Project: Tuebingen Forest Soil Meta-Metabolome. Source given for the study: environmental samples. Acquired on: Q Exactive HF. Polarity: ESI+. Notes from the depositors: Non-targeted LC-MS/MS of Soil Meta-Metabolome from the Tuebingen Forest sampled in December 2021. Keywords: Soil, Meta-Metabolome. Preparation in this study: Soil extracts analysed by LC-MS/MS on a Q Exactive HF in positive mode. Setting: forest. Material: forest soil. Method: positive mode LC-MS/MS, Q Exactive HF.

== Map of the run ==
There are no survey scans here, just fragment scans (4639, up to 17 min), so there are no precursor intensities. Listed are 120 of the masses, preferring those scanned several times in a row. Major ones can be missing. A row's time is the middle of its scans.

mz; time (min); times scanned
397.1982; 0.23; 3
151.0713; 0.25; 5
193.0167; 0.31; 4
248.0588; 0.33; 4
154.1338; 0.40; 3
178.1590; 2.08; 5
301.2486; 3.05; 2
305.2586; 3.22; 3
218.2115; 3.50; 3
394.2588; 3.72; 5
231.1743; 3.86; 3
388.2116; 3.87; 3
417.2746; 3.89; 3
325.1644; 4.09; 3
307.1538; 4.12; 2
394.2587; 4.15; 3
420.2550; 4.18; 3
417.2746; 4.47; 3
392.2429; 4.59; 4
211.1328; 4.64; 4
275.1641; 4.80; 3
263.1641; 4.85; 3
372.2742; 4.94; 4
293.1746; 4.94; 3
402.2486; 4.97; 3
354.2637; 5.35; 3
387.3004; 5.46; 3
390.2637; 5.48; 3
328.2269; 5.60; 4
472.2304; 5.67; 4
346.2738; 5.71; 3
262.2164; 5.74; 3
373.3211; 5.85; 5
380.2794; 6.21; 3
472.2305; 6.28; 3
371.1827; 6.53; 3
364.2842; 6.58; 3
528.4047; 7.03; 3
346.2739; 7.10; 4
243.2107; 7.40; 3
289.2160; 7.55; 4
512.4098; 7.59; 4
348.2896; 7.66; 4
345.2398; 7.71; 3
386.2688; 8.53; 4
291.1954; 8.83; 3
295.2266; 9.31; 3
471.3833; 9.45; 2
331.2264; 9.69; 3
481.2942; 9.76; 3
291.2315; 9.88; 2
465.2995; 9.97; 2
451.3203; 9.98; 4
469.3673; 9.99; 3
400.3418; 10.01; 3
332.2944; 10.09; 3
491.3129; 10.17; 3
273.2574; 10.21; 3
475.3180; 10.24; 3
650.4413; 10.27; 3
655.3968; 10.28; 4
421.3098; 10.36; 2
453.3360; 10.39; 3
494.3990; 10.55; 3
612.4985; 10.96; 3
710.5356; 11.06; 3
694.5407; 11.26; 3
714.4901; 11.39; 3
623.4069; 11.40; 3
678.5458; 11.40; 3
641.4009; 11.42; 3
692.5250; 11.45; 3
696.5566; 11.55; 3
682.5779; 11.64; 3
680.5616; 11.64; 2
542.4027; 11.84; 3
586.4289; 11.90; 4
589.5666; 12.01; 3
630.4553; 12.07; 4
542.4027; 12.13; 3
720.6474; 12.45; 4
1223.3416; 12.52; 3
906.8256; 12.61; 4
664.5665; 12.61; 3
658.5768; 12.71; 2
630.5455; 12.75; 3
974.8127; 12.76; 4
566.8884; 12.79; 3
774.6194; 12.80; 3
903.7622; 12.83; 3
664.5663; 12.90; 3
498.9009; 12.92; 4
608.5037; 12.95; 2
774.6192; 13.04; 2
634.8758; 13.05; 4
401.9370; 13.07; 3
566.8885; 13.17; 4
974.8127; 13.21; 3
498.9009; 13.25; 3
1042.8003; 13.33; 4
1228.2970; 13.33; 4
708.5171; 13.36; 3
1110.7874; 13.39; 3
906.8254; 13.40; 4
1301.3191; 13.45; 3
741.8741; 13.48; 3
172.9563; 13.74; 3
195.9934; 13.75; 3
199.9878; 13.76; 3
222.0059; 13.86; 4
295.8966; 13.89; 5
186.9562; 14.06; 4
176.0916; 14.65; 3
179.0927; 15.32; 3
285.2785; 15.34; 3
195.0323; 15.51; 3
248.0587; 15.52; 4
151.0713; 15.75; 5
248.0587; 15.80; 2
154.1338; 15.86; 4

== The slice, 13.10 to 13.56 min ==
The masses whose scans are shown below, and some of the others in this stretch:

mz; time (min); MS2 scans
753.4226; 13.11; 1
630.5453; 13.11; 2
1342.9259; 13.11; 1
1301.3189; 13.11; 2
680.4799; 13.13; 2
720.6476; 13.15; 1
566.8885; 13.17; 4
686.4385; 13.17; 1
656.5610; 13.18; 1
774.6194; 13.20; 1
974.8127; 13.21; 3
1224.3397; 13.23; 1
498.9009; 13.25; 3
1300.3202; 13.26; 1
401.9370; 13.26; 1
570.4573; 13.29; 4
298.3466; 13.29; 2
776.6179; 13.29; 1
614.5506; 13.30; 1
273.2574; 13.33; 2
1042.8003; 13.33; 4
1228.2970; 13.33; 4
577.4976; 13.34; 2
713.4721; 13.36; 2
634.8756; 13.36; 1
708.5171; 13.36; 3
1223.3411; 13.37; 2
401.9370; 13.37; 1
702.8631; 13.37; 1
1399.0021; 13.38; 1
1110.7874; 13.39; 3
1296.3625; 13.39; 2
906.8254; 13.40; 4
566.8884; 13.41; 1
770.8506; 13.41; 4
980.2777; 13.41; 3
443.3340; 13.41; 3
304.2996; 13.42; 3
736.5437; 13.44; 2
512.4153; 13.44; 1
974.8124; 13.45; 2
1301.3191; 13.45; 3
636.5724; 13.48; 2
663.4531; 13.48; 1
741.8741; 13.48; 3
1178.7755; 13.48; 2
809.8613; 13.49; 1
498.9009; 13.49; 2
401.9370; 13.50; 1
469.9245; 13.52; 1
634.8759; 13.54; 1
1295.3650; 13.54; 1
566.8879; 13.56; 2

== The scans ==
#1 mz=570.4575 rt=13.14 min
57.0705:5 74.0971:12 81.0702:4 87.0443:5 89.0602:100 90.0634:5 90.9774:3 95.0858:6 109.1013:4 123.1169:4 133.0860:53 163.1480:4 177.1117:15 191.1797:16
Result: Likely formula C29H60O9 ([M+NH4]+, ion C29H64NO9+). Class: Organooxygen compounds.
Structure candidates for C29H60O9 [M+NH4]+, most likely first: CCCCCCCCCCCC(C)OCCOCCOCCOCCOCCOCCOCCOCCO (0.26) | CCCCCCCCCCCCCOCCOCCOCCOCCOCCOCCOCCOCCO (0.14) | CCCCCCCCCCC(CC)OCCOCCOCCOCCOCCOCCOCCOCCO (in silico) (0.04) | CCCCCCC(CCCCCC)OCCOCCOCCOCCOCCOCCOCCOCCO (in silico) (0.03) | other (0.53)
Peak assignments: 57.0705 C4H9+ | 81.0702 C6H9+ | 87.0443 C4H7O2+ | 89.0602 C4H9O2+ | 95.0858 C7H11+ | 109.1013 C8H13+ | 177.1117 C8H17O4+ | 191.1797 C14H23+

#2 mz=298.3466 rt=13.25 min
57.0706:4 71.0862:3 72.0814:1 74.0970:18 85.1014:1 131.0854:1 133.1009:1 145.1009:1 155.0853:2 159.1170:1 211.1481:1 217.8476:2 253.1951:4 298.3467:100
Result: The ion is C20H44N+. Class: Organonitrogen compounds.
Peak assignments: 57.0706 C4H9+ | 71.0862 C5H11+ | 72.0814 C4H10N+ | 74.0970 C4H12N+ | 85.1014 C6H13+ | 298.3467 precursor

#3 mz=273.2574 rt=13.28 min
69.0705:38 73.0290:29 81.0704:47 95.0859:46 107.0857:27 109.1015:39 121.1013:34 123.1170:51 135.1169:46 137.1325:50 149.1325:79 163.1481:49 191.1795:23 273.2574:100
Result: The ion is C20H33+.
Peak assignments: 69.0705 C5H9+ | 81.0704 C6H9+ | 95.0859 C7H11+ | 107.0857 C8H11+ | 109.1015 C8H13+ | 137.1325 C10H17+ | 149.1325 C11H17+ | 163.1481 C12H19+ | 191.1795 C14H23+ (loss of C6H10) | 273.2574 precursor

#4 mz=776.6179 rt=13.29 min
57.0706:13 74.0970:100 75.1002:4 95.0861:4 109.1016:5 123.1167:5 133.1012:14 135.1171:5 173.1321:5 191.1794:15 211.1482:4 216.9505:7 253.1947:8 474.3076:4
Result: Small ions: 74.0970 C4H12N+.

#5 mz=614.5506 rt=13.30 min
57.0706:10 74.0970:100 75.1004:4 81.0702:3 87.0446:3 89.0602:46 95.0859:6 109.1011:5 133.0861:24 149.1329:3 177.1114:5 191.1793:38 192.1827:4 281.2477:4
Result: Ion formula probably C40H72NO3+.
Peak assignments: 57.0706 C4H9+ | 95.0859 C7H11+ | 109.1011 C8H13+ | 191.1793 C14H23+

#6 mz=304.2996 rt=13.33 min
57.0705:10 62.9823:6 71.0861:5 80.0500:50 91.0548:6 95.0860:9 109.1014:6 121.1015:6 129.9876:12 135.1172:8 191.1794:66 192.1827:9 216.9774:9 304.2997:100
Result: Ion formula probably C21H38N+.
Peak assignments: 57.0705 C4H9+ | 71.0861 C5H11+ | 80.0500 C5H6N+ | 91.0548 C7H7+ | 95.0860 C7H11+ | 109.1014 C8H13+ | 191.1794 C14H23+ | 304.2997 precursor

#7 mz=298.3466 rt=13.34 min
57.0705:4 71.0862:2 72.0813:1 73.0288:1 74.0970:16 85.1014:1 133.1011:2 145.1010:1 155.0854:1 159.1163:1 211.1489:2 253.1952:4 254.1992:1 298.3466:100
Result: The ion is C20H44N+. Class: Organonitrogen compounds.
Peak assignments: 57.0705 C4H9+ | 71.0862 C5H11+ | 72.0813 C4H10N+ | 74.0970 C4H12N+ | 85.1014 C6H13+ | 298.3466 precursor

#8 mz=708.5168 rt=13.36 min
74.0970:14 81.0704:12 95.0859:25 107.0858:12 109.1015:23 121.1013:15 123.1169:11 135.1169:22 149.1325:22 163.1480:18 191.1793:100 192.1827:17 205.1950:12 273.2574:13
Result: Tentative formulas, best first: C37H75NO9P+ 0.79. If right, neutral C37H74NO9P, [M+H]+. If C37H75NO9P+: assigned product ions: 273.2574 C20H33+, 205.1950 C15H25+, 191.1793 C14H23+, 163.1480 C12H19+, 149.1325 C11H17+, 109.1015 C8H13+, 107.0858 C8H11+, 95.0859 C7H11+, 81.0704 C6H9+, 74.0970 C4H12N+.

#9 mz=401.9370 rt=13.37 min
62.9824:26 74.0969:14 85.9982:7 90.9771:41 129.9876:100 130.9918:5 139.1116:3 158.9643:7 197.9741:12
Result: Reads as inorganic or metal-containing ion.

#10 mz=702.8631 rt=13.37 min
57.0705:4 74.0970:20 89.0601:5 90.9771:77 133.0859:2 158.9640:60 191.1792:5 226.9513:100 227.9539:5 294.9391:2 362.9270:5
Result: Small ions: 89.0601 C4H9O2+, 74.0970 C4H12N+.

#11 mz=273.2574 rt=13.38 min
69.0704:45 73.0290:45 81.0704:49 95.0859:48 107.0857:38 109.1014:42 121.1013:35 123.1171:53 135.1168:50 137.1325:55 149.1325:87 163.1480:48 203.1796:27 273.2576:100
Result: The ion is C20H33+.
Peak assignments: 69.0704 C5H9+ | 81.0704 C6H9+ | 95.0859 C7H11+ | 107.0857 C8H11+ | 109.1014 C8H13+ | 137.1325 C10H17+ | 149.1325 C11H17+ | 163.1480 C12H19+ | 203.1796 C15H23+ (loss of C5H10) | 273.2576 precursor

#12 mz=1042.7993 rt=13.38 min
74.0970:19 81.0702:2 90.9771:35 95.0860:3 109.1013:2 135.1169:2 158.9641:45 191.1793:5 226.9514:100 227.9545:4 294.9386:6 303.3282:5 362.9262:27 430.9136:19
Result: Reads as salt cluster ion.

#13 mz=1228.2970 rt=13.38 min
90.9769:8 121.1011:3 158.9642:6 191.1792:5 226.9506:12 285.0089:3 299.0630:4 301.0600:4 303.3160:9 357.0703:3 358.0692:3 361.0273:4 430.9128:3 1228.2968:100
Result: No annotation.

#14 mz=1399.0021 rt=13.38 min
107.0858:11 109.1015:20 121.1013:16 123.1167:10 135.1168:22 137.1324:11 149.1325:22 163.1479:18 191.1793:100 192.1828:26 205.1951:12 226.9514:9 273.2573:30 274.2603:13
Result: Small ions: 163.1479 C12H19+, 149.1325 C11H17+, 137.1324 C10H17+, 109.1015 C8H13+, 107.0858 C8H11+.

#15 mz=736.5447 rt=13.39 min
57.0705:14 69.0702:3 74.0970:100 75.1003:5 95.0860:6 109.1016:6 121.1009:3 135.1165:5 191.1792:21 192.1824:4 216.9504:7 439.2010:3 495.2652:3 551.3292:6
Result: Small ions: 109.1016 C8H13+, 95.0860 C7H11+, 74.0970 C4H12N+.

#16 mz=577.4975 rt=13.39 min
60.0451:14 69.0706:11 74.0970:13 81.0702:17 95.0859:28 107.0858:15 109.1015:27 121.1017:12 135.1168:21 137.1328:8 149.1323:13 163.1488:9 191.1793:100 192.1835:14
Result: Ion formula probably C40H65O2+.
Peak assignments: 69.0706 C5H9+ | 81.0702 C6H9+ | 95.0859 C7H11+ | 107.0858 C8H11+ | 109.1015 C8H13+ | 137.1328 C10H17+ | 149.1323 C11H17+ | 163.1488 C12H19+ | 191.1793 C14H23+

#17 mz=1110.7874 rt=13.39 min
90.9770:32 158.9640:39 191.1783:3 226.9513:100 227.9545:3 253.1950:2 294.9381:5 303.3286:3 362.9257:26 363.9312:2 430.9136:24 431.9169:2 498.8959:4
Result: Reads as salt cluster ion.

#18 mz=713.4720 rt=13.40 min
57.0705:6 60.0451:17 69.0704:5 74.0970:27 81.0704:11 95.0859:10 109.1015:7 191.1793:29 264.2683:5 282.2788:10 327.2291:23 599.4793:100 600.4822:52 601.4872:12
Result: Small ions: 109.1015 C8H13+, 95.0859 C7H11+, 81.0704 C6H9+, 74.0970 C4H12N+, 69.0704 C5H9+.

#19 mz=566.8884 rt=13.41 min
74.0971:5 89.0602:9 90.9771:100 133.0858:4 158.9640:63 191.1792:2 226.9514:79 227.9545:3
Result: Reads as salt cluster ion.

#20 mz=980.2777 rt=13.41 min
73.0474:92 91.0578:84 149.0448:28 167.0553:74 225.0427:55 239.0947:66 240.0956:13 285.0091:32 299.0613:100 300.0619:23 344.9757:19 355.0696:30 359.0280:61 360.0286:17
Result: Reads as siloxane background ion.

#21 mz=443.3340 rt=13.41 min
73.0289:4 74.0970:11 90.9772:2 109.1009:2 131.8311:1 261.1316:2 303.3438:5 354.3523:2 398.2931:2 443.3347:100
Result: The ion is C23H48NaO6+. This ion alone may not settle the call.

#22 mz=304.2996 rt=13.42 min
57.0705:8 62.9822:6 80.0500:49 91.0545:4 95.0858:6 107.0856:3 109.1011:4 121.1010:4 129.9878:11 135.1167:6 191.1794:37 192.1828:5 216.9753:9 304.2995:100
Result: [M]+ of C21H38N; probably Cetylpyridinium, CCCCCCCCCCCCCCCC[n+]1ccccc1 or a near isomer. Class: Pyridines and derivatives.
Peak assignments: 57.0705 C4H9+ | 80.0500 C5H6N+ | 91.0545 C7H7+ | 95.0858 C7H11+ | 107.0856 C8H11+ | 109.1011 C8H13+ | 191.1794 C14H23+ | 304.2995 precursor

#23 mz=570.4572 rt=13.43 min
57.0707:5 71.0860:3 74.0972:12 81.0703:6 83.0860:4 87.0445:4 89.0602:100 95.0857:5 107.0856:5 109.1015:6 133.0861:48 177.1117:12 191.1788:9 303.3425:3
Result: Ion formula probably C29H64NO9+. Class: Organooxygen compounds.
Structure candidates for C29H60O9 [M+NH4]+, most likely first: CCCCCCCCCCCCCOCCOCCOCCOCCOCCOCCOCCOCCO (0.19) | other (0.81)
Peak assignments: 57.0707 C4H9+ | 81.0703 C6H9+ | 83.0860 C6H11+ | 89.0602 C4H9O2+ | 95.0857 C7H11+ | 107.0856 C8H11+ | 109.1015 C8H13+ | 177.1117 C8H17O4+ | 191.1788 C14H23+

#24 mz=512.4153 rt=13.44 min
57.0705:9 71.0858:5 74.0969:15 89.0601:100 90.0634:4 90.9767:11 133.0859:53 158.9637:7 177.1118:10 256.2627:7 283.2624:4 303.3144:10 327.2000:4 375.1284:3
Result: [M+NH4]+ of C26H54O8; a weak lead is Dodecylheptaglycol, CCCCCCCCCCCCOCCOCCOCCOCCOCCOCCOCCO or something close to it. Class: Organooxygen compounds.
Peak assignments: 57.0705 C4H9+ | 71.0858 C5H11+ | 89.0601 C4H9O2+ | 177.1118 C8H17O4+

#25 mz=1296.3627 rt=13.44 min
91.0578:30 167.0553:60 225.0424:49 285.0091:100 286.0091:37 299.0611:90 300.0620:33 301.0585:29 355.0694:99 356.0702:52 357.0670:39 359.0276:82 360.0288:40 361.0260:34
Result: Reads as siloxane background ion.

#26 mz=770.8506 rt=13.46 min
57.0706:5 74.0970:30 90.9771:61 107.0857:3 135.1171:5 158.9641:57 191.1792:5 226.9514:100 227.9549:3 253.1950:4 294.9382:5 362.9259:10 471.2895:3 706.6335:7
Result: Reads as salt cluster ion. A better scan would help confirm this.

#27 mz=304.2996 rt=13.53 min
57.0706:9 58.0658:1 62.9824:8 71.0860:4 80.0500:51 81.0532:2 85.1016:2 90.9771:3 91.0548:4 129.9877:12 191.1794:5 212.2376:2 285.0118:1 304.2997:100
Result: Cetylpyridinium, CCCCCCCCCCCCCCCC[n+]1ccccc1 or a close isomer (C21H38N, [M]+). Class: Pyridines and derivatives.
Peak assignments: 57.0706 C4H9+ | 71.0860 C5H11+ | 80.0500 C5H6N+ | 91.0548 C7H7+ | 191.1794 C14H23+ | 304.2997 precursor

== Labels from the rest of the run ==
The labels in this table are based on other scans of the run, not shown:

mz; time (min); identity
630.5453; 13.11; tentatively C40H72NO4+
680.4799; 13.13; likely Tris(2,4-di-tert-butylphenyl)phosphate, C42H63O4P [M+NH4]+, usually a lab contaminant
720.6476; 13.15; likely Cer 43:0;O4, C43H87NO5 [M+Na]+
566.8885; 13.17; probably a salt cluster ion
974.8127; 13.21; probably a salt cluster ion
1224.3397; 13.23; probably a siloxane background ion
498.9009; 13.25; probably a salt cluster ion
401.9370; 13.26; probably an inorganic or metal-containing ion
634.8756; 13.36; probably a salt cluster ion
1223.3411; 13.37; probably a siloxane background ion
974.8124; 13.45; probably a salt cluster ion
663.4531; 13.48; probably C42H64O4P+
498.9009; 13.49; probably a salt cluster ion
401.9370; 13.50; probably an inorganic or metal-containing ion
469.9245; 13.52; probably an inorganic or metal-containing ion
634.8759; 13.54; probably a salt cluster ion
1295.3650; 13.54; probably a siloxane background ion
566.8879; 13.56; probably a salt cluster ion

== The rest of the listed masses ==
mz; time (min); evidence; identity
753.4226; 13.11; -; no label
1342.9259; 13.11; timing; probably [2M+NH4]+ of the molecule that gives 680.4799 (likely Tris(2,4-di-tert-butylphenyl)phosphate), usually a lab contaminant
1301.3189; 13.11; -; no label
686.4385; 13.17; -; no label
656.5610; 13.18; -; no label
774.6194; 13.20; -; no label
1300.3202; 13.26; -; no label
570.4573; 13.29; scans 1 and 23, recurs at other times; probably C29H60O9 [M+NH4]+ (perhaps background, or a peak's tail)
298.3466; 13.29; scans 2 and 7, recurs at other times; C20H44N+ (perhaps background, or a peak's tail)
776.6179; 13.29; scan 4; no label
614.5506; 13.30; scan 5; tentatively C40H72NO3+
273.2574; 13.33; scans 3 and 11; C20H33+
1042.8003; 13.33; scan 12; probably a salt cluster ion
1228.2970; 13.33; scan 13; no label
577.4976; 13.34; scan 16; tentatively C40H65O2+
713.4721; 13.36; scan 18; no label
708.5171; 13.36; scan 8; no label
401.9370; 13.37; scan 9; probably an inorganic or metal-containing ion
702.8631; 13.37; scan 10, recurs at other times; no label (perhaps background, or a peak's tail)
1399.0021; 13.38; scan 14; no label
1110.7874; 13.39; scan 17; probably a salt cluster ion
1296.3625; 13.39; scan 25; probably a siloxane background ion
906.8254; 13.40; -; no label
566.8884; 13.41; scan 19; probably a salt cluster ion
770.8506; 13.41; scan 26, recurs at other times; probably a salt cluster ion (perhaps background, or a peak's tail)
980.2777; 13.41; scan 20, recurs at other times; probably a siloxane background ion (perhaps background, or a peak's tail)
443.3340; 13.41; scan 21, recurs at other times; probably C23H48NaO6+ (perhaps background, or a peak's tail)
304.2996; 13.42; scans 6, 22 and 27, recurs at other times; likely Cetylpyridinium or an isomer, C21H38N [M]+, usually a lab contaminant (perhaps background, or a peak's tail)
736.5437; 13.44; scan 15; no label
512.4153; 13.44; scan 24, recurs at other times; tentatively Dodecylheptaglycol or an isomer, C26H54O8 [M+NH4]+, usually a lab contaminant (perhaps background, or a peak's tail)
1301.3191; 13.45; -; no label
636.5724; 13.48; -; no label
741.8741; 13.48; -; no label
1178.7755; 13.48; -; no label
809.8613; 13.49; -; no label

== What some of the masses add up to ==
- At 13.13 min, 2 masses probably come from one molecule, likely Tris(2,4-di-tert-butylphenyl)phosphate (C42H63O4P), usually a lab contaminant: 680.4799 [M+NH4]+ and 1342.9259 [2M+NH4]+.